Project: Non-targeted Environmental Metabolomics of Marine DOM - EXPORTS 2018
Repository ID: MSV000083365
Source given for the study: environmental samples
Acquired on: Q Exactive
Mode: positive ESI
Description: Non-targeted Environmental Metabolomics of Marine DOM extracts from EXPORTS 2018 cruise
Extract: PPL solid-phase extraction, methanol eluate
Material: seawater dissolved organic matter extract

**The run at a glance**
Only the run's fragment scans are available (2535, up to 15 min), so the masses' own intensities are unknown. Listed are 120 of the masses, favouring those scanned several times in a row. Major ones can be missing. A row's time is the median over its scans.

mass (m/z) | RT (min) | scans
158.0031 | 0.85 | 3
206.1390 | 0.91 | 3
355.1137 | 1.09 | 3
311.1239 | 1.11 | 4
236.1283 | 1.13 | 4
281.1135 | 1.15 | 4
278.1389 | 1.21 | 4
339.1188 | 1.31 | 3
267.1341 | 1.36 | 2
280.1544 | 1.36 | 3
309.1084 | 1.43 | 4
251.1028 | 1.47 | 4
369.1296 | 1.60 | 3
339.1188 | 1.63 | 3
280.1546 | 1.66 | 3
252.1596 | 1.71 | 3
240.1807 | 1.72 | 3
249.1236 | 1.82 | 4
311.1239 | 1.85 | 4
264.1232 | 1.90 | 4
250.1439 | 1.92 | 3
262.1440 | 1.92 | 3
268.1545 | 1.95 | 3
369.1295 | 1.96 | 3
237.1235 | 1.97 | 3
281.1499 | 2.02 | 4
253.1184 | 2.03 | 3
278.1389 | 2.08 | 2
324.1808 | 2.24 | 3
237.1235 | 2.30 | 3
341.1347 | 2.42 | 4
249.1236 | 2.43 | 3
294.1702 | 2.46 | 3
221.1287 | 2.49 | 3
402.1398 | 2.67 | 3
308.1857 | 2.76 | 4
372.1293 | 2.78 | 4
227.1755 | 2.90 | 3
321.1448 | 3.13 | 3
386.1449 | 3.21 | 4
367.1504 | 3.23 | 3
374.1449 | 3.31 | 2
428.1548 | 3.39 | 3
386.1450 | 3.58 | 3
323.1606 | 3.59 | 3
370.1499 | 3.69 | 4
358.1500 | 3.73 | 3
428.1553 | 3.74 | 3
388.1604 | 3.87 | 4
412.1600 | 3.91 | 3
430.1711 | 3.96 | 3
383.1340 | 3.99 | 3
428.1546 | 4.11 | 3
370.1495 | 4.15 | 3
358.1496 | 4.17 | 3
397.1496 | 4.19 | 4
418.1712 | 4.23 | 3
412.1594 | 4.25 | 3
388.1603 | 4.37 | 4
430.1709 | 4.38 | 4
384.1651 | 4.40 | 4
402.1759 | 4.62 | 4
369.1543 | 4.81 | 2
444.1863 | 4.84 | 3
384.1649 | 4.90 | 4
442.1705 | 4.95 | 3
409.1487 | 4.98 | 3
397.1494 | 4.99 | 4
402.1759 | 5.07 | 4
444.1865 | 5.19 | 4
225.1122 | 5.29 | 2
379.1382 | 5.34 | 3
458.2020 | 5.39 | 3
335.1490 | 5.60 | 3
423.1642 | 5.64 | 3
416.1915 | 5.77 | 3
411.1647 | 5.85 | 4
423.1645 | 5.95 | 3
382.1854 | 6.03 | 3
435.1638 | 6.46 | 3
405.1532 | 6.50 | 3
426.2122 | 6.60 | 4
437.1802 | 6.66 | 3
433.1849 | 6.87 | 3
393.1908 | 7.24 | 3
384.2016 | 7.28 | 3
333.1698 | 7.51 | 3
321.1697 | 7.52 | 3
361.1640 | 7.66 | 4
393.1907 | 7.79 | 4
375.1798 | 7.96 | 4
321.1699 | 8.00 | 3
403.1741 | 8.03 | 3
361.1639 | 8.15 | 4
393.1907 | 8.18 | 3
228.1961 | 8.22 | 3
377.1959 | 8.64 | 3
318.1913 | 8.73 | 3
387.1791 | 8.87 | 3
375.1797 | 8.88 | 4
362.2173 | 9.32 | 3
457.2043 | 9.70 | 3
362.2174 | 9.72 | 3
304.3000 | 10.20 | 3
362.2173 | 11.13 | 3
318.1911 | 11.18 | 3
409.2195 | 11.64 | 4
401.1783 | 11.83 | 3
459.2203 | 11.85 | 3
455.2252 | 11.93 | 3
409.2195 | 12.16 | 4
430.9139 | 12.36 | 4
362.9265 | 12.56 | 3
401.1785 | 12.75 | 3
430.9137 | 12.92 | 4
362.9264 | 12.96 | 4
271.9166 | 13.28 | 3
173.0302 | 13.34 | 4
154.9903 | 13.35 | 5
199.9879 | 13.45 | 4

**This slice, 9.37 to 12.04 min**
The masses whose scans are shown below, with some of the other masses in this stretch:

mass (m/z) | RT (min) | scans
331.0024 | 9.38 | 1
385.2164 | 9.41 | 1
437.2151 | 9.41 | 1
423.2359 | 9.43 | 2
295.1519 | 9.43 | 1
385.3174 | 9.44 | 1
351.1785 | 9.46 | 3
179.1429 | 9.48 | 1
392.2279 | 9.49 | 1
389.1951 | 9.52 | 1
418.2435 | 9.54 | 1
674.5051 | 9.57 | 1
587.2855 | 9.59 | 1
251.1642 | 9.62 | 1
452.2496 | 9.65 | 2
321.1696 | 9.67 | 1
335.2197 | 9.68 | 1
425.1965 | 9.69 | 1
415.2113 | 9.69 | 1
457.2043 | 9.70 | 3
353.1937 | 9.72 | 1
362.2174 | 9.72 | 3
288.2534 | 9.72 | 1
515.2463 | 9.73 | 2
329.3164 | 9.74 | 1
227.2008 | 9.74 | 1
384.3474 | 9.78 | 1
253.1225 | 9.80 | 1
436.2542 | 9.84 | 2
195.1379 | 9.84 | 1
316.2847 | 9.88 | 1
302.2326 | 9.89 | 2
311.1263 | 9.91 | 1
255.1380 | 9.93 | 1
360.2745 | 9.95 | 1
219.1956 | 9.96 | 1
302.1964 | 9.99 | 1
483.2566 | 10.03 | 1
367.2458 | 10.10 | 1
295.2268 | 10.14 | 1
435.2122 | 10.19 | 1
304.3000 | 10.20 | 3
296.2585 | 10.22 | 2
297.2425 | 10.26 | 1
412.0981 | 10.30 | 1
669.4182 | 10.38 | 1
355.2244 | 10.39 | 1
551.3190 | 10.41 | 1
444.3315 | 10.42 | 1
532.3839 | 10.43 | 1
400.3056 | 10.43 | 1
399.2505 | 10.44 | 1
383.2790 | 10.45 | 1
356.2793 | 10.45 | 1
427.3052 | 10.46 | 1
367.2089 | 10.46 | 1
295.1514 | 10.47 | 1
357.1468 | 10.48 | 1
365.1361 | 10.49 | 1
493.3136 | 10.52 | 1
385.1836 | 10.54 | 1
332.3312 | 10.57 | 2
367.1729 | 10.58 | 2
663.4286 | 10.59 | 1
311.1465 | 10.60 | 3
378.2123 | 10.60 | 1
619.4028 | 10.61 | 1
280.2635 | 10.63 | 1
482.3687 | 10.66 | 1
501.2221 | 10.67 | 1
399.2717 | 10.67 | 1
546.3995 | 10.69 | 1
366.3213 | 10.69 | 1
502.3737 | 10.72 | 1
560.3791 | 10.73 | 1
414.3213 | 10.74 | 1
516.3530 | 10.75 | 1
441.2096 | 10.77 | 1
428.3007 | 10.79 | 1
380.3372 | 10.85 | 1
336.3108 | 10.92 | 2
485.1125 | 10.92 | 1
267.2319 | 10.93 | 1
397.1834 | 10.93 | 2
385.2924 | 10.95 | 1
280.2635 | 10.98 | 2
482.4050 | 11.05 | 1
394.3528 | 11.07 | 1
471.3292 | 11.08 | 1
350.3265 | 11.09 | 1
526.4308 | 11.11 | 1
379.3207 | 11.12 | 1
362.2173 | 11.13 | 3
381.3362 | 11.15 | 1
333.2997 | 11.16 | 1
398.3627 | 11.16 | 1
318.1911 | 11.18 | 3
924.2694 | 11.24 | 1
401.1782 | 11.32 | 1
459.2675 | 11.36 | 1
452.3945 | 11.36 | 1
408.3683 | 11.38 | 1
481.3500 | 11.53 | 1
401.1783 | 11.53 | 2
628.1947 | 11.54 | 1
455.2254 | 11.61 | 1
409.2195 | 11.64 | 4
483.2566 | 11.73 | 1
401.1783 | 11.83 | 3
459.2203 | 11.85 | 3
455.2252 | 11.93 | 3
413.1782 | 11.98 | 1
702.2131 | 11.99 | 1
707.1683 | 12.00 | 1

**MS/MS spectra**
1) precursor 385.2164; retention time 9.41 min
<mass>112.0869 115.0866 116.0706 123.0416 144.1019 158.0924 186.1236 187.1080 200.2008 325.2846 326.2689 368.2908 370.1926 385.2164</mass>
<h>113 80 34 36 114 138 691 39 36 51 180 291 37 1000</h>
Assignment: Low-mass fragments fit 158.0924 C6H12N3O2+, 144.1019 C7H14NO2+, 115.0866 C5H11N2O+, 112.0869 C5H10N3+.

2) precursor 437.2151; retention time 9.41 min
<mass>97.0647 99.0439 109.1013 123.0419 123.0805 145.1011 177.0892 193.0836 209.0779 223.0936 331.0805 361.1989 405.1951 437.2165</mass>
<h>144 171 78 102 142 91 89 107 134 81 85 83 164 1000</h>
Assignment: Ion formula probably C21H34NaO8+.
Peak assignments: 437.2165 C21H34NaO8+ (precursor); 361.1989 C19H30NaO5+ (loss of C2H4O3); 223.0936 C10H16NaO4+; 209.0779 C9H14NaO4+; 193.0836 C9H14NaO3+; 177.0892 C9H14NaO2+; 145.1011 C11H13+; 123.0805 C8H11O+; 123.0419 C5H8NaO2+; 109.1013 C8H13+; 99.0439 C5H7O2+; 97.0647 C6H9O+

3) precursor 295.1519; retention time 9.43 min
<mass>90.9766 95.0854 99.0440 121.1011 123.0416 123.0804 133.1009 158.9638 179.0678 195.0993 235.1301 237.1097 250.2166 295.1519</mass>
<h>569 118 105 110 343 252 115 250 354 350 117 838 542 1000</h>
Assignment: Ion formula probably C14H24NaO5+.
Peak assignments: 295.1519 C14H24NaO5+ (precursor); 237.1097 C11H18NaO4+ (loss of C3H6O); 235.1301 C12H20NaO3+ (loss of C2H4O2); 195.0993 C9H16NaO3+ (loss of C5H8O2); 179.0678 C8H12NaO3+ (loss of C6H12O2); 133.1009 C10H13+; 123.0804 C8H11O+ (loss of C6H13NaO4); 123.0416 C5H8NaO2+ (loss of C9H16O3); 121.1011 C9H13+ (loss of C5H11NaO5); 99.0440 C5H7O2+ (loss of C9H17NaO3); 95.0854 C7H11+

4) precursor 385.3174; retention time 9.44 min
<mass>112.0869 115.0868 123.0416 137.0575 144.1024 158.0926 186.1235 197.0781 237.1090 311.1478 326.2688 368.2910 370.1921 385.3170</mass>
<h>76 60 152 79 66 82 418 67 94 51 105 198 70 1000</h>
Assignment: [M+H]+ of C20H40N4O3; a weak lead is Ethyl lauroyl arginate, CCCCCCCCCCCC(=O)NC(CCCN=C(N)N)C(=O)OCC or something close to it. Class: Carboxylic acids and derivatives.
Chance of each structure for C20H40N4O3 [M+H]+: Ethyl lauroyl arginate, CCCCCCCCCCCC(=O)NC(CCCN=C(N)N)C(=O)OCC (37%); something else (63%)
Peak assignments: 385.3170 C20H41N4O3+ (precursor); 368.2910 C20H38N3O3+ (loss of NH3); 326.2688 C19H36NO3+ (loss of CH5N3); 186.1235 C8H16N3O2+ (loss of C12H25NO); 158.0926 C6H12N3O2+; 144.1024 C7H14NO2+; 137.0575 C6H7N3O+•; 115.0868 C5H11N2O+; 112.0869 C5H10N3+

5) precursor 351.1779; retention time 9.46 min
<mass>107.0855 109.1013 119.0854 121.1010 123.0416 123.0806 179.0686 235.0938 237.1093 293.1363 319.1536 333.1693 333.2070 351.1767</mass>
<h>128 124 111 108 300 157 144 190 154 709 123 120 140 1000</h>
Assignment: Likely formula C17H28O6 ([M+Na]+, ion C17H28NaO6+). A better scan would help confirm this.
Peak assignments: 351.1767 C17H28NaO6+ (precursor); 293.1363 C14H22NaO5+ (loss of C3H6O); 237.1093 C11H18NaO4+ (loss of C6H10O2); 235.0938 C11H16NaO4+ (loss of C6H12O2); 179.0686 C8H12NaO3+ (loss of C9H16O3); 123.0806 C8H11O+; 123.0416 C5H8NaO2+; 121.1010 C9H13+; 119.0854 C9H11+; 109.1013 C8H13+; 107.0855 C8H11+

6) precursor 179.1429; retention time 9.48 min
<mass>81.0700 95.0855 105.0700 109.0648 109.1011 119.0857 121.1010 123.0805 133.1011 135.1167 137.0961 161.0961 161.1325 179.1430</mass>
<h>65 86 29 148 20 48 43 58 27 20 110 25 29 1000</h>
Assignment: Ion formula C12H19O+; adduct and structure open.
Peak assignments: 179.1430 C12H19O+ (precursor); 161.1325 C12H17+ (loss of H2O); 137.0961 C9H13O+ (loss of C3H6); 135.1167 C10H15+ (loss of C2H4O); 133.1011 C10H13+ (loss of C2H6O); 123.0805 C8H11O+ (loss of C4H8); 121.1010 C9H13+ (loss of C3H6O); 119.0857 C9H11+ (loss of C3H8O); 109.1011 C8H13+ (loss of C4H6O); 109.0648 C7H9O+ (loss of C5H10); 105.0700 C8H9+ (loss of C4H10O); 95.0855 C7H11+ (loss of C5H8O); 81.0700 C6H9+ (loss of C6H10O)

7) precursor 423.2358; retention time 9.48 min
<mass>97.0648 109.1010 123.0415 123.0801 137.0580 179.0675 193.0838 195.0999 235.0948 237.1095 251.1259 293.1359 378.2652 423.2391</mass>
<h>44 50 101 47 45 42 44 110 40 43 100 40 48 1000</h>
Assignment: Low-mass fragments fit 123.0801 C8H11O+, 109.1010 C8H13+, 97.0648 C6H9O+. Tentative formulas, best first: C21H36NaO7+, score 0.18.

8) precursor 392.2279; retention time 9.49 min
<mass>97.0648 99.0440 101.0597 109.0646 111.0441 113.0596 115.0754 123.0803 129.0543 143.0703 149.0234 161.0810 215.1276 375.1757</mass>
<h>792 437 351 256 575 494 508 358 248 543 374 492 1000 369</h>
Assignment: Likely formula C18H30O8 ([M+NH4]+, ion C18H34NO8+).
Peak assignments: 215.1276 C11H19O4+ (loss of C7H15NO4); 161.0810 C7H13O4+; 149.0234 C8H5O3+; 143.0703 C7H11O3+; 129.0543 C6H9O3+; 123.0803 C8H11O+; 115.0754 C6H11O2+; 113.0596 C6H9O2+; 111.0441 C6H7O2+; 109.0646 C7H9O+; 101.0597 C5H9O2+; 99.0440 C5H7O2+; 97.0648 C6H9O+

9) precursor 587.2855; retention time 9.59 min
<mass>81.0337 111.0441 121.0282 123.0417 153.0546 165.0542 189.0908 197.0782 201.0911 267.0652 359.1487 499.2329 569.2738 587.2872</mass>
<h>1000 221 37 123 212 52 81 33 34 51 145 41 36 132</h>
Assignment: Ion formula C32H43O10+; adduct and structure open.
Peak assignments: 587.2872 C32H43O10+ (precursor); 499.2329 C28H35O8+ (loss of C4H8O2); 359.1487 C20H23O6+; 267.0652 C16H11O4+; 189.0908 C12H13O2+; 165.0542 C9H9O3+; 153.0546 C8H9O3+; 111.0441 C6H7O2+; 81.0337 C5H5O+

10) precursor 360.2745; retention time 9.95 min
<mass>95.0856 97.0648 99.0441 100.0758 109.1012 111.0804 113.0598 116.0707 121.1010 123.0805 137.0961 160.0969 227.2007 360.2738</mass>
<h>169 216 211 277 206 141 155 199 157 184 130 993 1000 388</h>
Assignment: Tentative formulas, best first: C19H38NO5+, score 0.86. Assuming C19H38NO5+: fragments: 227.2007 C14H27O2+, 160.0969 C7H14NO3+, 137.0961 C9H13O+, 123.0805 C8H11O+, 121.1010 C9H13+, 116.0707 C5H10NO2+, 113.0598 C6H9O2+, 111.0804 C7H11O+, 109.1012 C8H13+, 100.0758 C5H10NO+, 99.0441 C5H7O2+, 97.0648 C6H9O+, 95.0856 C7H11+.

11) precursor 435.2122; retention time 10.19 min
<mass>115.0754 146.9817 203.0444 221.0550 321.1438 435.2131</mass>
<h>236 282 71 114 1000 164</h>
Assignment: Likely formula C18H37O8P ([M+Na]+, ion C18H37NaO8P+). Class: Organic phosphoric acids and derivatives.
Chance of each structure for C18H37O8P [M+Na]+: bis(2-butoxyethyl) 2-(4-oxobutoxy)ethyl phosphate, CCCCOCCOP(=O)(OCCOCCCC)OCCOCCCC=O (11%); CCCCOCCOP(=O)(OCCOCCCC)OCCOC(=O)CCC (in silico) (8%); CCCCOCCOP(=O)(OCCOCCCC)OCCOC(=O)C(C)C (in silico) (3%); something else (78%)
Peak assignments: 435.2131 C18H37NaO8P+ (precursor); 321.1438 C12H27NaO6P+ (loss of C6H10O2); 221.0550 C6H15NaO5P+; 203.0444 C6H13NaO4P+; 146.9817 C2H5NaO4P+; 115.0754 C6H11O2+

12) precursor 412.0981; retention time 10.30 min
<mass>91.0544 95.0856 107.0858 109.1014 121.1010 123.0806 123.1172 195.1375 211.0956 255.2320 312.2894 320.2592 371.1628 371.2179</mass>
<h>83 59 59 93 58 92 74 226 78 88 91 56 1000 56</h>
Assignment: Low-mass fragments fit 123.1172 C9H15+, 123.0806 C8H11O+, 121.1010 C9H13+, 109.1014 C8H13+, 107.0858 C8H11+, 95.0856 C7H11+, 91.0544 C7H7+.

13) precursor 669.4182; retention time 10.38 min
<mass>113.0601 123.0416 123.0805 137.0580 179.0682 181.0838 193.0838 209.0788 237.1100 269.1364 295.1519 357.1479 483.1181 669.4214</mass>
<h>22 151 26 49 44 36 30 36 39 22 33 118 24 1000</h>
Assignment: Likely formula C34H62O11 ([M+Na]+, ion C34H62NaO11+). This ion alone may not settle the call.
Peak assignments: 669.4214 C34H62NaO11+ (precursor); 295.1519 C14H24NaO5+; 269.1364 C12H22NaO5+; 237.1100 C11H18NaO4+; 209.0788 C9H14NaO4+; 193.0838 C9H14NaO3+; 181.0838 C8H14NaO3+; 179.0682 C8H12NaO3+; 137.0580 C6H10NaO2+; 123.0805 C8H11O+; 123.0416 C5H8NaO2+; 113.0601 C6H9O2+

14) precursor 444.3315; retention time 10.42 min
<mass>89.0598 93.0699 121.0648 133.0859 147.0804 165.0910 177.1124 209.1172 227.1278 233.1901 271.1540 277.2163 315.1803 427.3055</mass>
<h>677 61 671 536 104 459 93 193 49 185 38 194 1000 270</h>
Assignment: Likely CC(C)(C)CC(C)(C)c1ccc(OCCOCCOCCOCCOCCO)cc1 (C24H42O6, [M+NH4]+). Class: Benzene and substituted derivatives.
Chance of each structure for C24H42O6 [M+NH4]+: CC(C)(C)CC(C)(C)c1ccc(OCCOCCOCCOCCOCCO)cc1 (77%); something else (23%)
Peak assignments: 427.3055 C24H43O6+ (loss of NH3); 315.1803 C16H27O6+ (loss of C8H19N); 233.1901 C16H25O+; 227.1278 C12H19O4+; 209.1172 C12H17O3+; 165.0910 C10H13O2+; 147.0804 C10H11O+; 121.0648 C8H9O+; 93.0699 C7H9+

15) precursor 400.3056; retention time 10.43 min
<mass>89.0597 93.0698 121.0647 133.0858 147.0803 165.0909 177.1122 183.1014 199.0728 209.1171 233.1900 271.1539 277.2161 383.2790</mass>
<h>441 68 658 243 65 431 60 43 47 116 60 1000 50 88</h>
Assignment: Likely Triton X-45(n=4), CC(C)(C)CC(C)(C)c1ccc(OCCOCCOCCOCCO)cc1 (C22H38O5, [M+NH4]+). Class: Benzene and substituted derivatives.
Chance of each structure for C22H38O5 [M+NH4]+: Triton X-45(n=4), CC(C)(C)CC(C)(C)c1ccc(OCCOCCOCCOCCO)cc1 (79%); something else (21%)
Peak assignments: 383.2790 C22H39O5+ (loss of NH3); 271.1539 C14H23O5+ (loss of C8H19N); 209.1171 C12H17O3+; 183.1014 C10H15O3+; 165.0909 C10H13O2+; 147.0803 C10H11O+; 121.0647 C8H9O+; 93.0698 C7H9+

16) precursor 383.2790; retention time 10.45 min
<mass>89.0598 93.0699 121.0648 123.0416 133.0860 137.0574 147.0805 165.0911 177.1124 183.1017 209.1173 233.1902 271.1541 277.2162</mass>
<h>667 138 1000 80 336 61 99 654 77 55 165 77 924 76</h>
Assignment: Comes out with scan 15, and together they fit one molecule, C22H38O5, as [M+NH4]+ there and [M+H]+ here. Likely Triton X-45(n=4), CC(C)(C)CC(C)(C)c1ccc(OCCOCCOCCOCCO)cc1 (C22H38O5, [M+H]+). Class: Benzene and substituted derivatives.
Chance of each structure for C22H38O5 [M+H]+: Triton X-45(n=4), CC(C)(C)CC(C)(C)c1ccc(OCCOCCOCCOCCO)cc1 (76%); something else (24%)
Peak assignments: 277.2162 C18H29O2+ (loss of C4H10O3); 271.1541 C14H23O5+ (loss of C8H16); 233.1902 C16H25O+ (loss of C6H14O4); 209.1173 C12H17O3+ (loss of C10H22O2); 183.1017 C10H15O3+; 165.0911 C10H13O2+; 147.0805 C10H11O+; 121.0648 C8H9O+; 93.0699 C7H9+

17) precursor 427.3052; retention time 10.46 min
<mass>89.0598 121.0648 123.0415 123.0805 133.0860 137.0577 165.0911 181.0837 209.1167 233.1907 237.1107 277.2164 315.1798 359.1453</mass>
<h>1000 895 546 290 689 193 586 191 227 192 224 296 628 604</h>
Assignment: Comes out with scan 14, and the two masses fit one molecule, C24H42O6, as [M+NH4]+ there and [M+H]+ here. [M+H]+ of C24H42O6; a weak lead is CC(C)(C)CC(C)(C)c1ccc(OCCOCCOCCOCCOCCO)cc1 or something close to it.
Chance of each structure for C24H42O6 [M+H]+: CC(C)(C)CC(C)(C)c1ccc(OCCOCCOCCOCCOCCO)cc1 (27%); CCCCCCCCc1ccc(OCCOCCOCCOCCOCCO)cc1 (3%); something else (70%)
Peak assignments: 315.1798 C16H27O6+ (loss of C8H16); 277.2164 C18H29O2+ (loss of C6H14O4); 233.1907 C16H25O+ (loss of C8H18O5); 209.1167 C12H17O3+; 165.0911 C10H13O2+; 123.0805 C8H11O+; 121.0648 C8H9O+

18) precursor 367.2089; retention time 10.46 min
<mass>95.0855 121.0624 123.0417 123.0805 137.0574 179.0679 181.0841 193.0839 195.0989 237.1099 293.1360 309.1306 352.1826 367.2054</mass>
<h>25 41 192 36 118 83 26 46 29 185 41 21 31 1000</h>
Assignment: Low-mass fragments fit 123.0805 C8H11O+, 95.0855 C7H11+. Tentative formulas, best first: C18H32NaO6+, score 0.10.

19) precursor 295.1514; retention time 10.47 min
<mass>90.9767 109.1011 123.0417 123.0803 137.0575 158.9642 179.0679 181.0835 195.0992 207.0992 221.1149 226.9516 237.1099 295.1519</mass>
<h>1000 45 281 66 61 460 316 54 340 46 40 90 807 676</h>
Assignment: Ion formula probably C14H24NaO5+.
Peak assignments: 295.1519 C14H24NaO5+ (precursor); 237.1099 C11H18NaO4+ (loss of C3H6O); 221.1149 C11H18NaO3+ (loss of C3H6O2); 207.0992 C10H16NaO3+ (loss of C4H8O2); 195.0992 C9H16NaO3+ (loss of C5H8O2); 181.0835 C8H14NaO3+ (loss of C6H10O2); 179.0679 C8H12NaO3+ (loss of C6H12O2); 137.0575 C6H10NaO2+ (loss of C8H14O3); 123.0803 C8H11O+ (loss of C6H13NaO4); 123.0417 C5H8NaO2+ (loss of C9H16O3); 109.1011 C8H13+ (loss of C6H11NaO5)

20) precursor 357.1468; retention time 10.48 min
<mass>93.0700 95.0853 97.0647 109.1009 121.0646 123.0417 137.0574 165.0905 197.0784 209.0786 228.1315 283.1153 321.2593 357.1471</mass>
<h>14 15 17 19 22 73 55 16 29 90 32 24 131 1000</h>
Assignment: Low-mass fragments fit 121.0646 C8H9O+, 109.1009 C8H13+, 97.0647 C6H9O+, 95.0853 C7H11+, 93.0700 C7H9+.

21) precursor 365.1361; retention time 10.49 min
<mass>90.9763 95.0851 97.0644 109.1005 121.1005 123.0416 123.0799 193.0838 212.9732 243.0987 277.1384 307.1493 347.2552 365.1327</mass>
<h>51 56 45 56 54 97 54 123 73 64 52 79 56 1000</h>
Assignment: Low-mass fragments fit 95.0851 C7H11+.

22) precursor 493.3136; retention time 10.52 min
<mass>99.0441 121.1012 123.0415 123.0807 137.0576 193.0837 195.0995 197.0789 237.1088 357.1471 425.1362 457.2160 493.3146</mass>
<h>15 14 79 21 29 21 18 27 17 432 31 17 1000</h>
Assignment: Ion formula C26H46NaO7+; adduct and structure open. This ion alone may not settle the call.

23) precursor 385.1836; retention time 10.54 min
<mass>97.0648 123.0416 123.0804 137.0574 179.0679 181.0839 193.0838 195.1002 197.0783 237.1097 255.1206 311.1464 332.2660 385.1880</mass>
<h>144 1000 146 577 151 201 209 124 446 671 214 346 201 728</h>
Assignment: Low-mass fragments fit 123.0804 C8H11O+, 97.0648 C6H9O+. Tentative formulas, best first: C17H30NaO8+, score 0.27.

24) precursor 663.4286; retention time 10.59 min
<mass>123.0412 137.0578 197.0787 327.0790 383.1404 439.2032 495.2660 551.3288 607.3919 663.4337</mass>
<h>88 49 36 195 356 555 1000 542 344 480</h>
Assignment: Ion formula C32H64NaO12+; adduct and structure open. This ion alone may not settle the call. Much of the strong signal is not assigned to this ion.

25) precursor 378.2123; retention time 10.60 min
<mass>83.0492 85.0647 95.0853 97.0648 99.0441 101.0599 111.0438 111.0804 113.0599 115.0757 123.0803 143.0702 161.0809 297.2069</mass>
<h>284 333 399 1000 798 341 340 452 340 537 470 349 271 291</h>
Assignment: Ion formula probably C17H32NO8+.
Peak assignments: 161.0809 C7H13O4+; 143.0702 C7H11O3+; 123.0803 C8H11O+; 115.0757 C6H11O2+; 113.0599 C6H9O2+; 111.0804 C7H11O+; 111.0438 C6H7O2+; 101.0599 C5H9O2+; 99.0441 C5H7O2+; 97.0648 C6H9O+; 95.0853 C7H11+; 85.0647 C5H9O+; 83.0492 C5H7O+

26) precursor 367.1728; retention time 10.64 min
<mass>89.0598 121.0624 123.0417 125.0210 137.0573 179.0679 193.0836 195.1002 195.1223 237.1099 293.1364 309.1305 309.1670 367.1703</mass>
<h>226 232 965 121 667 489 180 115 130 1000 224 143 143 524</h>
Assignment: Likely formula C17H28O7 ([M+Na]+, ion C17H28NaO7+).
Peak assignments: 367.1703 C17H28NaO7+ (precursor); 309.1670 C15H26NaO5+ (loss of C2H2O2); 309.1305 C14H22NaO6+ (loss of C3H6O); 293.1364 C14H22NaO5+ (loss of C3H6O2); 237.1099 C11H18NaO4+ (loss of C6H10O3); 195.1223 C8H19O5+ (loss of C9H9NaO2); 195.1002 C9H16NaO3+ (loss of C8H12O4); 193.0836 C9H14NaO3+ (loss of C8H14O4); 179.0679 C8H12NaO3+ (loss of C9H16O4); 137.0573 C6H10NaO2+; 125.0210 C4H6NaO3+; 123.0417 C5H8NaO2+; 121.0624 C6H10NaO+; 89.0598 C4H9O2+

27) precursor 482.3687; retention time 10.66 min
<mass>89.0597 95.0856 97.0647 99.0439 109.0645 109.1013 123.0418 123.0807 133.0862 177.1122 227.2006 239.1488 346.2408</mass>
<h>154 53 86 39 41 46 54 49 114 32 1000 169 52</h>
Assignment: [M+NH4]+ of C24H48O8; a weak lead is CCCCCCCCCCCC(=O)OCCOCCOCCOCCOCCOCCO or something close to it. Class: Fatty Acyls.
Peak assignments: 239.1488 C10H23O6+; 227.2006 C14H27O2+; 133.0862 C6H13O3+; 123.0807 C8H11O+; 109.1013 C8H13+; 109.0645 C7H9O+; 97.0647 C6H9O+; 95.0856 C7H11+; 89.0597 C4H9O2+

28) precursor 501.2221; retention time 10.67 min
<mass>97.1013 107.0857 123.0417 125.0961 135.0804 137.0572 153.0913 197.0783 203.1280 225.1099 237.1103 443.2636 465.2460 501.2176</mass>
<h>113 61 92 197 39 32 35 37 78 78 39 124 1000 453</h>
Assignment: Likely formula C23H39ClO8 ([M+Na]+, ion C23H39ClNaO8+). Class: Carboxylic acids and derivatives.
Chance of each structure for C23H39ClO8 [M+Na]+: COC(=O)CCCCCCCC(=O)OCC(CCl)OC(=O)CCCCCCCC(=O)OC (in silico) (13%); COC(=O)CCCCCCCC(=O)OCC(Cl)COC(=O)CCCCCCCC(=O)OC (in silico) (4%); something else (83%)
Peak assignments: 501.2176 C23H39ClNaO8+ (precursor); 465.2460 C23H38NaO8+ (loss of HCl); 443.2636 C23H39O8+ (loss of ClNa); 225.1099 C10H18NaO4+; 203.1280 C10H19O4+; 125.0961 C8H13O+; 123.0417 C5H8NaO2+; 107.0857 C8H11+; 97.1013 C7H13+

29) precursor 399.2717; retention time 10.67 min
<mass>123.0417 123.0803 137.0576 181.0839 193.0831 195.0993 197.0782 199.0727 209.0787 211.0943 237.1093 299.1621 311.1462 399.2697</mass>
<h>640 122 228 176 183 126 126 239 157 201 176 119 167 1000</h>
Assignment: Low-mass fragments fit 123.0803 C8H11O+.

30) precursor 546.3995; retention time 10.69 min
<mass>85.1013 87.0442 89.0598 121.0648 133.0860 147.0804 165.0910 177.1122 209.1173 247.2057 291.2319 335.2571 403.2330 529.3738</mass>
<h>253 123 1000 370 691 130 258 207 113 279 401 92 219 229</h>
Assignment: [M+NH4]+ of C29H52O8; a weak lead is CCCCCCCCCc1ccc(OCCOCCOCCOCCOCCOCCOCCO)cc1 or something close to it.
Chance of each structure for C29H52O8 [M+NH4]+: CCCCCCCCCc1ccc(OCCOCCOCCOCCOCCOCCOCCO)cc1 (22%); CCCCCCC(C)(C)c1ccc(OCCOCCOCCOCCOCCOCCOCCO)cc1 (18%); something else (60%)
Peak assignments: 529.3738 C29H53O8+ (loss of NH3); 403.2330 C20H35O8+ (loss of C9H21N); 291.2319 C19H31O2+; 247.2057 C17H27O+; 209.1173 C12H17O3+; 165.0910 C10H13O2+; 147.0804 C10H11O+; 121.0648 C8H9O+; 87.0442 C4H7O2+; 85.1013 C6H13+

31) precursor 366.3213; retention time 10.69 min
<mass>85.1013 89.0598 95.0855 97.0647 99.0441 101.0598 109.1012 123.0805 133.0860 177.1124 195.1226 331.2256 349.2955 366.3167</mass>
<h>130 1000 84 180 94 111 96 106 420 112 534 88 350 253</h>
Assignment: Likely formula C19H40O5 ([M+NH4]+, ion C19H44NO5+). Class: Organooxygen compounds.
Chance of each structure for C19H40O5 [M+NH4]+: 2-[2-[2-(2-undecoxyethoxy)ethoxy]ethoxy]ethanol, CCCCCCCCCCCOCCOCCOCCOCCO (49%); something else (51%)
Peak assignments: 349.2955 C19H41O5+ (loss of NH3); 195.1226 C8H19O5+ (loss of C11H25N); 123.0805 C8H11O+; 109.1012 C8H13+; 101.0598 C5H9O2+; 99.0441 C5H7O2+; 97.0647 C6H9O+; 95.0855 C7H11+; 85.1013 C6H13+

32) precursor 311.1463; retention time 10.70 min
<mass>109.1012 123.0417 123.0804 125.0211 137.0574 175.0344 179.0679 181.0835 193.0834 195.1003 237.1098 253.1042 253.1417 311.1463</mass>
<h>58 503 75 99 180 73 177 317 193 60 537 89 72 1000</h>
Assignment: Likely formula C14H24O6 ([M+Na]+, ion C14H24NaO6+).
Peak assignments: 311.1463 C14H24NaO6+ (precursor); 253.1417 C12H22NaO4+ (loss of C2H2O2); 253.1042 C11H18NaO5+ (loss of C3H6O); 237.1098 C11H18NaO4+ (loss of C3H6O2); 195.1003 C9H16NaO3+ (loss of C5H8O3); 193.0834 C9H14NaO3+ (loss of C5H10O3); 181.0835 C8H14NaO3+ (loss of C6H10O3); 179.0679 C8H12NaO3+ (loss of C6H12O3); 137.0574 C6H10NaO2+ (loss of C8H14O4); 125.0211 C4H6NaO3+ (loss of C10H18O3); 123.0804 C8H11O+ (loss of C6H13NaO5); 123.0417 C5H8NaO2+ (loss of C9H16O4); 109.1012 C8H13+

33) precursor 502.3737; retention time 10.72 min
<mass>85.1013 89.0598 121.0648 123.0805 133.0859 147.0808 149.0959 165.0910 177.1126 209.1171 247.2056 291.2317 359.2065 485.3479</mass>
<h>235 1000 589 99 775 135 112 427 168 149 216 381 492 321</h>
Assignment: Likely formula C27H48O7 ([M+NH4]+, ion C27H52NO7+). Class: Benzene and substituted derivatives.
Chance of each structure for C27H48O7 [M+NH4]+: CCCCCCC(C)(C)c1ccc(OCCOCCOCCOCCOCCOCCO)cc1 (21%); CCCCCCCCCc1ccc(OCCOCCOCCOCCOCCOCCO)cc1 (14%); something else (65%)
Peak assignments: 485.3479 C27H49O7+ (loss of NH3); 359.2065 C18H31O7+ (loss of C9H21N); 247.2056 C17H27O+; 209.1171 C12H17O3+; 165.0910 C10H13O2+; 149.0959 C10H13O+; 147.0808 C10H11O+; 123.0805 C8H11O+; 121.0648 C8H9O+; 85.1013 C6H13+

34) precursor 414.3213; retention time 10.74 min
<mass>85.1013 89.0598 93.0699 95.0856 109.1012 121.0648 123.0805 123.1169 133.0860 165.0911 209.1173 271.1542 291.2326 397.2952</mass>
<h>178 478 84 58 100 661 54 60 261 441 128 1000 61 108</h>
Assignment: Likely formula C23H40O5 ([M+NH4]+, ion C23H44NO5+).
Peak assignments: 397.2952 C23H41O5+ (loss of NH3); 271.1542 C14H23O5+ (loss of C9H21N); 209.1173 C12H17O3+; 165.0911 C10H13O2+; 123.1169 C9H15+; 123.0805 C8H11O+; 121.0648 C8H9O+; 109.1012 C8H13+; 95.0856 C7H11+; 93.0699 C7H9+; 85.1013 C6H13+

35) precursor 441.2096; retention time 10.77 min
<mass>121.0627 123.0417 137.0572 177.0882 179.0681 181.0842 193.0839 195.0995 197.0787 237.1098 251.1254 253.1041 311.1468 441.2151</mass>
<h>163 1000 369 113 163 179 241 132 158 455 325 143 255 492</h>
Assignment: Likely formula C20H34O9 ([M+Na]+, ion C20H34NaO9+).
Peak assignments: 311.1468 C14H24NaO6+ (loss of C6H10O3); 253.1041 C11H18NaO5+ (loss of C9H16O4); 251.1254 C12H20NaO4+ (loss of C8H14O5); 237.1098 C11H18NaO4+; 197.0787 C8H14NaO4+; 195.0995 C9H16NaO3+; 193.0839 C9H14NaO3+; 181.0842 C8H14NaO3+; 179.0681 C8H12NaO3+; 177.0882 C9H14NaO2+; 137.0572 C6H10NaO2+; 123.0417 C5H8NaO2+; 121.0627 C6H10NaO+

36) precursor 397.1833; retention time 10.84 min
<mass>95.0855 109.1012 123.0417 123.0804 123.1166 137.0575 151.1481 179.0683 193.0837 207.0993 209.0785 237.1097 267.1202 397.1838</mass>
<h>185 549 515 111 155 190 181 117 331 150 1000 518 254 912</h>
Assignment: Likely formula C18H30O8 ([M+Na]+, ion C18H30NaO8+).
Peak assignments: 397.1838 C18H30NaO8+ (precursor); 267.1202 C12H20NaO5+ (loss of C6H10O3); 237.1097 C11H18NaO4+ (loss of C7H12O4); 209.0785 C9H14NaO4+ (loss of C9H16O4); 207.0993 C10H16NaO3+ (loss of C8H14O5); 193.0837 C9H14NaO3+; 179.0683 C8H12NaO3+; 151.1481 C11H19+; 137.0575 C6H10NaO2+; 123.1166 C9H15+; 123.0804 C8H11O+; 123.0417 C5H8NaO2+; 109.1012 C8H13+; 95.0855 C7H11+

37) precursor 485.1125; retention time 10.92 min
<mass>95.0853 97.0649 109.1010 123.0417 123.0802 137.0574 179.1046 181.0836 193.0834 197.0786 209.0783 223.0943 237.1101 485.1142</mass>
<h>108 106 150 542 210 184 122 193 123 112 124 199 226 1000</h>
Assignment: Ion formula probably C23H21F3N2NaO3S+. This ion alone may not settle the call.
Peak assignments: 485.1142 C23H21F3N2NaO3S+ (precursor); 197.0786 C8H12F3O2+; 123.0802 C8H11O+; 109.1010 C8H13+; 97.0649 C6H9O+; 95.0853 C7H11+

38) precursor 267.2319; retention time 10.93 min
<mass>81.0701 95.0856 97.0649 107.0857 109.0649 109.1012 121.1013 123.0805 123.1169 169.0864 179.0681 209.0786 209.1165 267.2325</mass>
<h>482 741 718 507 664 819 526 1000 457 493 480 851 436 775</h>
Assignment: Ion formula C17H31O2+; adduct and structure open.
Chance of each structure for C17H30O2 [M+H]+: Hydroprene, CCOC(=O)C=C(C)C=CCC(C)CCCC(C)C (18%); something else (82%)
Peak assignments: 267.2325 C17H31O2+ (precursor); 123.1169 C9H15+ (loss of C8H16O2); 123.0805 C8H11O+ (loss of C9H20O); 121.1013 C9H13+ (loss of C8H18O2); 109.1012 C8H13+ (loss of C9H18O2); 109.0649 C7H9O+ (loss of C10H22O); 107.0857 C8H11+ (loss of C9H20O2); 97.0649 C6H9O+ (loss of C11H22O); 95.0856 C7H11+ (loss of C10H20O2); 81.0701 C6H9+ (loss of C11H22O2)

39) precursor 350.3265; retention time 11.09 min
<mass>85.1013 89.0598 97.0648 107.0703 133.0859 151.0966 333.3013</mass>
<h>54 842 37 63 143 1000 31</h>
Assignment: Likely formula C19H40O4 ([M+NH4]+, ion C19H44NO4+). Class: Organooxygen compounds.
Chance of each structure for C19H40O4 [M+NH4]+: 2-[2-(2-tridecoxyethoxy)ethoxy]ethanol, CCCCCCCCCCCCCOCCOCCOCCO (50%); 2-[2-(2-tridecan-2-yloxyethoxy)ethoxy]ethanol, CCCCCCCCCCCC(C)OCCOCCOCCO (9%); something else (41%)
Peak assignments: 151.0966 C6H15O4+ (loss of C13H29N); 107.0703 C4H11O3+; 85.1013 C6H13+

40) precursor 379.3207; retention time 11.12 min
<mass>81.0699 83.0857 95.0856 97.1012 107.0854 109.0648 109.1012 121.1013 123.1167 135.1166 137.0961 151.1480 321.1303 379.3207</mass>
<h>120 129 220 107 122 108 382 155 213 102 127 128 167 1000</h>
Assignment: Ion formula probably C24H43O3+.
Peak assignments: 379.3207 C24H43O3+ (precursor); 151.1480 C11H19+; 137.0961 C9H13O+; 135.1166 C10H15+; 123.1167 C9H15+; 121.1013 C9H13+; 109.1012 C8H13+; 109.0648 C7H9O+; 107.0854 C8H11+; 97.1012 C7H13+; 95.0856 C7H11+; 83.0857 C6H11+; 81.0699 C6H9+

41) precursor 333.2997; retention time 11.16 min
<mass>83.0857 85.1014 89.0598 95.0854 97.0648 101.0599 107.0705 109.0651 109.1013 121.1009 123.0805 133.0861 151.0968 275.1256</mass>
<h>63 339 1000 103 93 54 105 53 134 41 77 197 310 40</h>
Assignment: Elutes with scan 39, and together they fit one molecule, C19H40O4, as [M+NH4]+ there and [M+H]+ here. The ion is then C19H41O4+.
Chance of each structure for C19H40O4 [M+H]+: 2-[2-(2-tridecoxyethoxy)ethoxy]ethanol, CCCCCCCCCCCCCOCCOCCOCCO (51%); something else (49%)
Peak assignments: 151.0968 C6H15O4+ (loss of C13H26); 123.0805 C8H11O+; 121.1009 C9H13+; 109.1013 C8H13+; 109.0651 C7H9O+; 107.0705 C4H11O3+; 101.0599 C5H9O2+; 97.0648 C6H9O+; 95.0854 C7H11+; 85.1014 C6H13+; 83.0857 C6H11+

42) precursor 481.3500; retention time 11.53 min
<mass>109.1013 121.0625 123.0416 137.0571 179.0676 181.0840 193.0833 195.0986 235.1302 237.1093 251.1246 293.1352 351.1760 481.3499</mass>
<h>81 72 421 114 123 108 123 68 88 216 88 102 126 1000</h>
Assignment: Ion formula probably C26H50NaO6+.
Peak assignments: 481.3499 C26H50NaO6+ (precursor); 251.1246 C12H20NaO4+; 237.1093 C11H18NaO4+; 235.1302 C12H20NaO3+; 195.0986 C9H16NaO3+; 193.0833 C9H14NaO3+; 181.0840 C8H14NaO3+; 179.0676 C8H12NaO3+; 137.0571 C6H10NaO2+; 123.0416 C5H8NaO2+; 121.0625 C6H10NaO+; 109.1013 C8H13+

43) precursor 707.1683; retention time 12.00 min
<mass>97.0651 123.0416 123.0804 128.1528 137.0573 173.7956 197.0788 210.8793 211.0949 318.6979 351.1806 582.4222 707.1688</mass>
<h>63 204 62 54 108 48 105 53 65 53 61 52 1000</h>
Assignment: Low-mass fragments fit 123.0804 C8H11O+, 97.0651 C6H9O+.

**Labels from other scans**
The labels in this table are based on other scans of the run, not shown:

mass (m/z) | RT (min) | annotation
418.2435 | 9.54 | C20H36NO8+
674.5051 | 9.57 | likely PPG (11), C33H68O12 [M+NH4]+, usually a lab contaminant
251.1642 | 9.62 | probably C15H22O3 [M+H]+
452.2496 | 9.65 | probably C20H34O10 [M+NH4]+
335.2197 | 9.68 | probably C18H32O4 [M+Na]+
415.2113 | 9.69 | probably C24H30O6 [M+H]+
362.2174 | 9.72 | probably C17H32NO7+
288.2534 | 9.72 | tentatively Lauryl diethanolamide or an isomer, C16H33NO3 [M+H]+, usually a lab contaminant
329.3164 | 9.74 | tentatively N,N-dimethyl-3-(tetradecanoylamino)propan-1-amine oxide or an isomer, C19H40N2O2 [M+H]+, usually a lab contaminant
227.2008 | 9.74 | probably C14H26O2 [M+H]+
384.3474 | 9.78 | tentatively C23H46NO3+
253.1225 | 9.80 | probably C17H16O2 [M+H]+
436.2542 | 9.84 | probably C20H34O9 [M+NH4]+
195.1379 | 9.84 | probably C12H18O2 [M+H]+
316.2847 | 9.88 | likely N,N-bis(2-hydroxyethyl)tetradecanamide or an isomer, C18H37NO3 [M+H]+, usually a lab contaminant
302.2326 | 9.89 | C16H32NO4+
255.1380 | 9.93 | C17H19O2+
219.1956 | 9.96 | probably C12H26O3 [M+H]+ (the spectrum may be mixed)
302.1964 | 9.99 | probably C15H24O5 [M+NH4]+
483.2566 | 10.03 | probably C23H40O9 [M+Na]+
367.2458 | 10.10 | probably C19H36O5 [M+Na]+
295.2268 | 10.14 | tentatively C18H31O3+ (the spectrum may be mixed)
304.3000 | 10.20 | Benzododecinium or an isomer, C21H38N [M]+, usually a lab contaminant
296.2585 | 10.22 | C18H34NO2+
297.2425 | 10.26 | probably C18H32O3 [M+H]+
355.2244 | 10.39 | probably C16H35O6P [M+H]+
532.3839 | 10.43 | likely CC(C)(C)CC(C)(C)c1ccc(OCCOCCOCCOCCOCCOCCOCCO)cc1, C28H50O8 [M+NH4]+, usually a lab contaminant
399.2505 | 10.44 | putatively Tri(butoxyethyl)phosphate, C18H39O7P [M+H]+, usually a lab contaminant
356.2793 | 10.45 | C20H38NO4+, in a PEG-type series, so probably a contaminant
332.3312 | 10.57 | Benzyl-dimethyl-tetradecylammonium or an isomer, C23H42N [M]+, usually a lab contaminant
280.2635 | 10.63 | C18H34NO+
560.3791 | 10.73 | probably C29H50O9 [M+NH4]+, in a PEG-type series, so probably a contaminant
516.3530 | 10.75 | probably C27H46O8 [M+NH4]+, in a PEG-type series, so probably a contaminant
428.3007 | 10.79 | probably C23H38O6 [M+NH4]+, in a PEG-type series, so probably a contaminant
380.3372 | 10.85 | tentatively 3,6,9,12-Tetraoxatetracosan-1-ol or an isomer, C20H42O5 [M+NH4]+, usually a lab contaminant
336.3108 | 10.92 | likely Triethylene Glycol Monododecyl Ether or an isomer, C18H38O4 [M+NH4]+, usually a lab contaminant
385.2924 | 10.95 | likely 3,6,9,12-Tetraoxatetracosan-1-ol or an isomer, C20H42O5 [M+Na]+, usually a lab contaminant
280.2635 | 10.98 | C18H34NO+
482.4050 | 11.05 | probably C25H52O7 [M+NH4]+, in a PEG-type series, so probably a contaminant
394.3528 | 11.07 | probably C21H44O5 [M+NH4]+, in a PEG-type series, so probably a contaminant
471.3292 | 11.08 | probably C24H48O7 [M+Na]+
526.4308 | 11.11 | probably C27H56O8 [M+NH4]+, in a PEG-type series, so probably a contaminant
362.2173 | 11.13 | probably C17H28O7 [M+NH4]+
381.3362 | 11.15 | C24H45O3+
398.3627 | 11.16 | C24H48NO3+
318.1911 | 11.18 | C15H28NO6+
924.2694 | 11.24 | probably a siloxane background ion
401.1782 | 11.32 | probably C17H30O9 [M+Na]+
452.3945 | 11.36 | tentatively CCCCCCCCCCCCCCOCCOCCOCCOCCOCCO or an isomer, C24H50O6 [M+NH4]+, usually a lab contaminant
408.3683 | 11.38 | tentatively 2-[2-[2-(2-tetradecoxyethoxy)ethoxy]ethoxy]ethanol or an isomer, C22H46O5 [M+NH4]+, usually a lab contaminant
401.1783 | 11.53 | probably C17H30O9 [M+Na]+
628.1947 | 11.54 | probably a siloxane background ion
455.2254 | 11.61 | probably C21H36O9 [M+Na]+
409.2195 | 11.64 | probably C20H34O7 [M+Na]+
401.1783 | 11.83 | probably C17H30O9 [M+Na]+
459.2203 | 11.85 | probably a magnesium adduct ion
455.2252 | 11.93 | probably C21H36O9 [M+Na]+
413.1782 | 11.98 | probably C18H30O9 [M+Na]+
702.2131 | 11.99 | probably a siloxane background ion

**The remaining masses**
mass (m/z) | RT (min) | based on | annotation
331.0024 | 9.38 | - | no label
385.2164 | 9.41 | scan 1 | no label
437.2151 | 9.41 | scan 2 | tentatively C21H34NaO8+
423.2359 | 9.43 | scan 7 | no label
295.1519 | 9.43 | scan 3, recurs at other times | tentatively C14H24NaO5+ (perhaps background, or a peak's tail)
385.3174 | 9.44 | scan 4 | tentatively Ethyl lauroyl arginate or an isomer, C20H40N4O3 [M+H]+
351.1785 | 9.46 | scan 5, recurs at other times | probably C17H28O6 [M+Na]+ (perhaps background, or a peak's tail)
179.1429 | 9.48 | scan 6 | C12H19O+
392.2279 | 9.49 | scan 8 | probably C18H30O8 [M+NH4]+
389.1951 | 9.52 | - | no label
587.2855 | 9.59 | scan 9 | C32H43O10+
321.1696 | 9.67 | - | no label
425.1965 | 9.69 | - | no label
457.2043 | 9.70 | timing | probably [M+Na]+ of the molecule that gives 452.2496 (C20H34O10)
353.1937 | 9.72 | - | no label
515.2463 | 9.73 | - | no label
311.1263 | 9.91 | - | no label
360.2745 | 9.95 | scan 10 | no label
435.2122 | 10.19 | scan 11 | probably C18H37O8P [M+Na]+
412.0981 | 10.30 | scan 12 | no label
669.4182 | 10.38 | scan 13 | probably C34H62O11 [M+Na]+
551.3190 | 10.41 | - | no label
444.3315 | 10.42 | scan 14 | likely CC(C)(C)CC(C)(C)c1ccc(OCCOCCOCCOCCOCCO)cc1, C24H42O6 [M+NH4]+, usually a lab contaminant
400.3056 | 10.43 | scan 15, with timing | probably [M+NH4]+ of the molecule that gives 383.2790 (likely Triton X-45(n=4)), usually a lab contaminant
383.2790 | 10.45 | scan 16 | likely Triton X-45(n=4), C22H38O5 [M+H]+, usually a lab contaminant
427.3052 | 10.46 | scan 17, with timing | probably [M+H]+ of the molecule that gives 444.3315 (likely CC(C)(C)CC(C)(C)c1ccc(OCCOCCOCCOCCOCCO)cc1), usually a lab contaminant
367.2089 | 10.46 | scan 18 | no label
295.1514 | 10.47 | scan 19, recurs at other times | tentatively C14H24NaO5+ (perhaps background, or a peak's tail)
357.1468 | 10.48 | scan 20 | no label
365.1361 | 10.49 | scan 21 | no label
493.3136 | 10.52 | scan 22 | probably C26H46NaO7+
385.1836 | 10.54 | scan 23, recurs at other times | no label (perhaps background, or a peak's tail)
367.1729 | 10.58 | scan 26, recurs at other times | probably C17H28O7 [M+Na]+ (perhaps background, or a peak's tail)
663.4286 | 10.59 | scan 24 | probably C32H64NaO12+ (the spectrum may be mixed)
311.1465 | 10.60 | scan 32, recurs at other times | probably C14H24O6 [M+Na]+ (perhaps background, or a peak's tail)
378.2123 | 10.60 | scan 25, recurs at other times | tentatively C17H32NO8+ (perhaps background, or a peak's tail)
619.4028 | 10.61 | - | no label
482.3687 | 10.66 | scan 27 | tentatively CCCCCCCCCCCC(=O)OCCOCCOCCOCCOCCOCCO or an isomer, C24H48O8 [M+NH4]+, usually a lab contaminant
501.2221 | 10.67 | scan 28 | probably C23H39ClO8 [M+Na]+
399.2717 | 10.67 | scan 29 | no label
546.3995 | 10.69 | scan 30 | tentatively CCCCCCCCCc1ccc(OCCOCCOCCOCCOCCOCCOCCO)cc1 or an isomer, C29H52O8 [M+NH4]+, usually a lab contaminant
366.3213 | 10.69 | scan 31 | probably C19H40O5 [M+NH4]+
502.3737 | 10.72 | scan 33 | probably C27H48O7 [M+NH4]+
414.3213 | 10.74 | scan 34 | probably C23H40O5 [M+NH4]+
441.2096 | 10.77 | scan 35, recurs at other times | probably C20H34O9 [M+Na]+ (perhaps background, or a peak's tail)
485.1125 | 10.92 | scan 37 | tentatively C23H21F3N2NaO3S+
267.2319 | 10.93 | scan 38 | C17H31O2+
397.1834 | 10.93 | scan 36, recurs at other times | probably C18H30O8 [M+Na]+ (perhaps background, or a peak's tail)
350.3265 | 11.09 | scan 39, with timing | probably [M+NH4]+ of the molecule that gives 333.2997 (C19H40O4)
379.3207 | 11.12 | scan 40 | tentatively C24H43O3+
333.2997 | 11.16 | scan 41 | probably C19H40O4 [M+H]+
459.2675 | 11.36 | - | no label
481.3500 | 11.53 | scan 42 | tentatively C26H50NaO6+
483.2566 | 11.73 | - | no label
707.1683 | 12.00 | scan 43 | no label

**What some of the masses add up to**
- At 9.65 min, 2 masses probably come from one molecule, C20H34O10: 452.2496 [M+NH4]+ and 457.2043 [M+Na]+.
- At 10.42 min, 2 masses probably come from one molecule, likely CC(C)(C)CC(C)(C)c1ccc(OCCOCCOCCOCCOCCO)cc1 (C24H42O6), usually a lab contaminant: 444.3315 [M+NH4]+ and 427.3052 [M+H]+.
- At 10.45 min, 2 masses probably come from one molecule, likely Triton X-45(n=4) (C22H38O5), usually a lab contaminant: 383.2790 [M+H]+ and 400.3056 [M+NH4]+.
- At 11.16 min, 2 masses probably come from one molecule, C19H40O4: 333.2997 [M+H]+ and 350.3265 [M+NH4]+.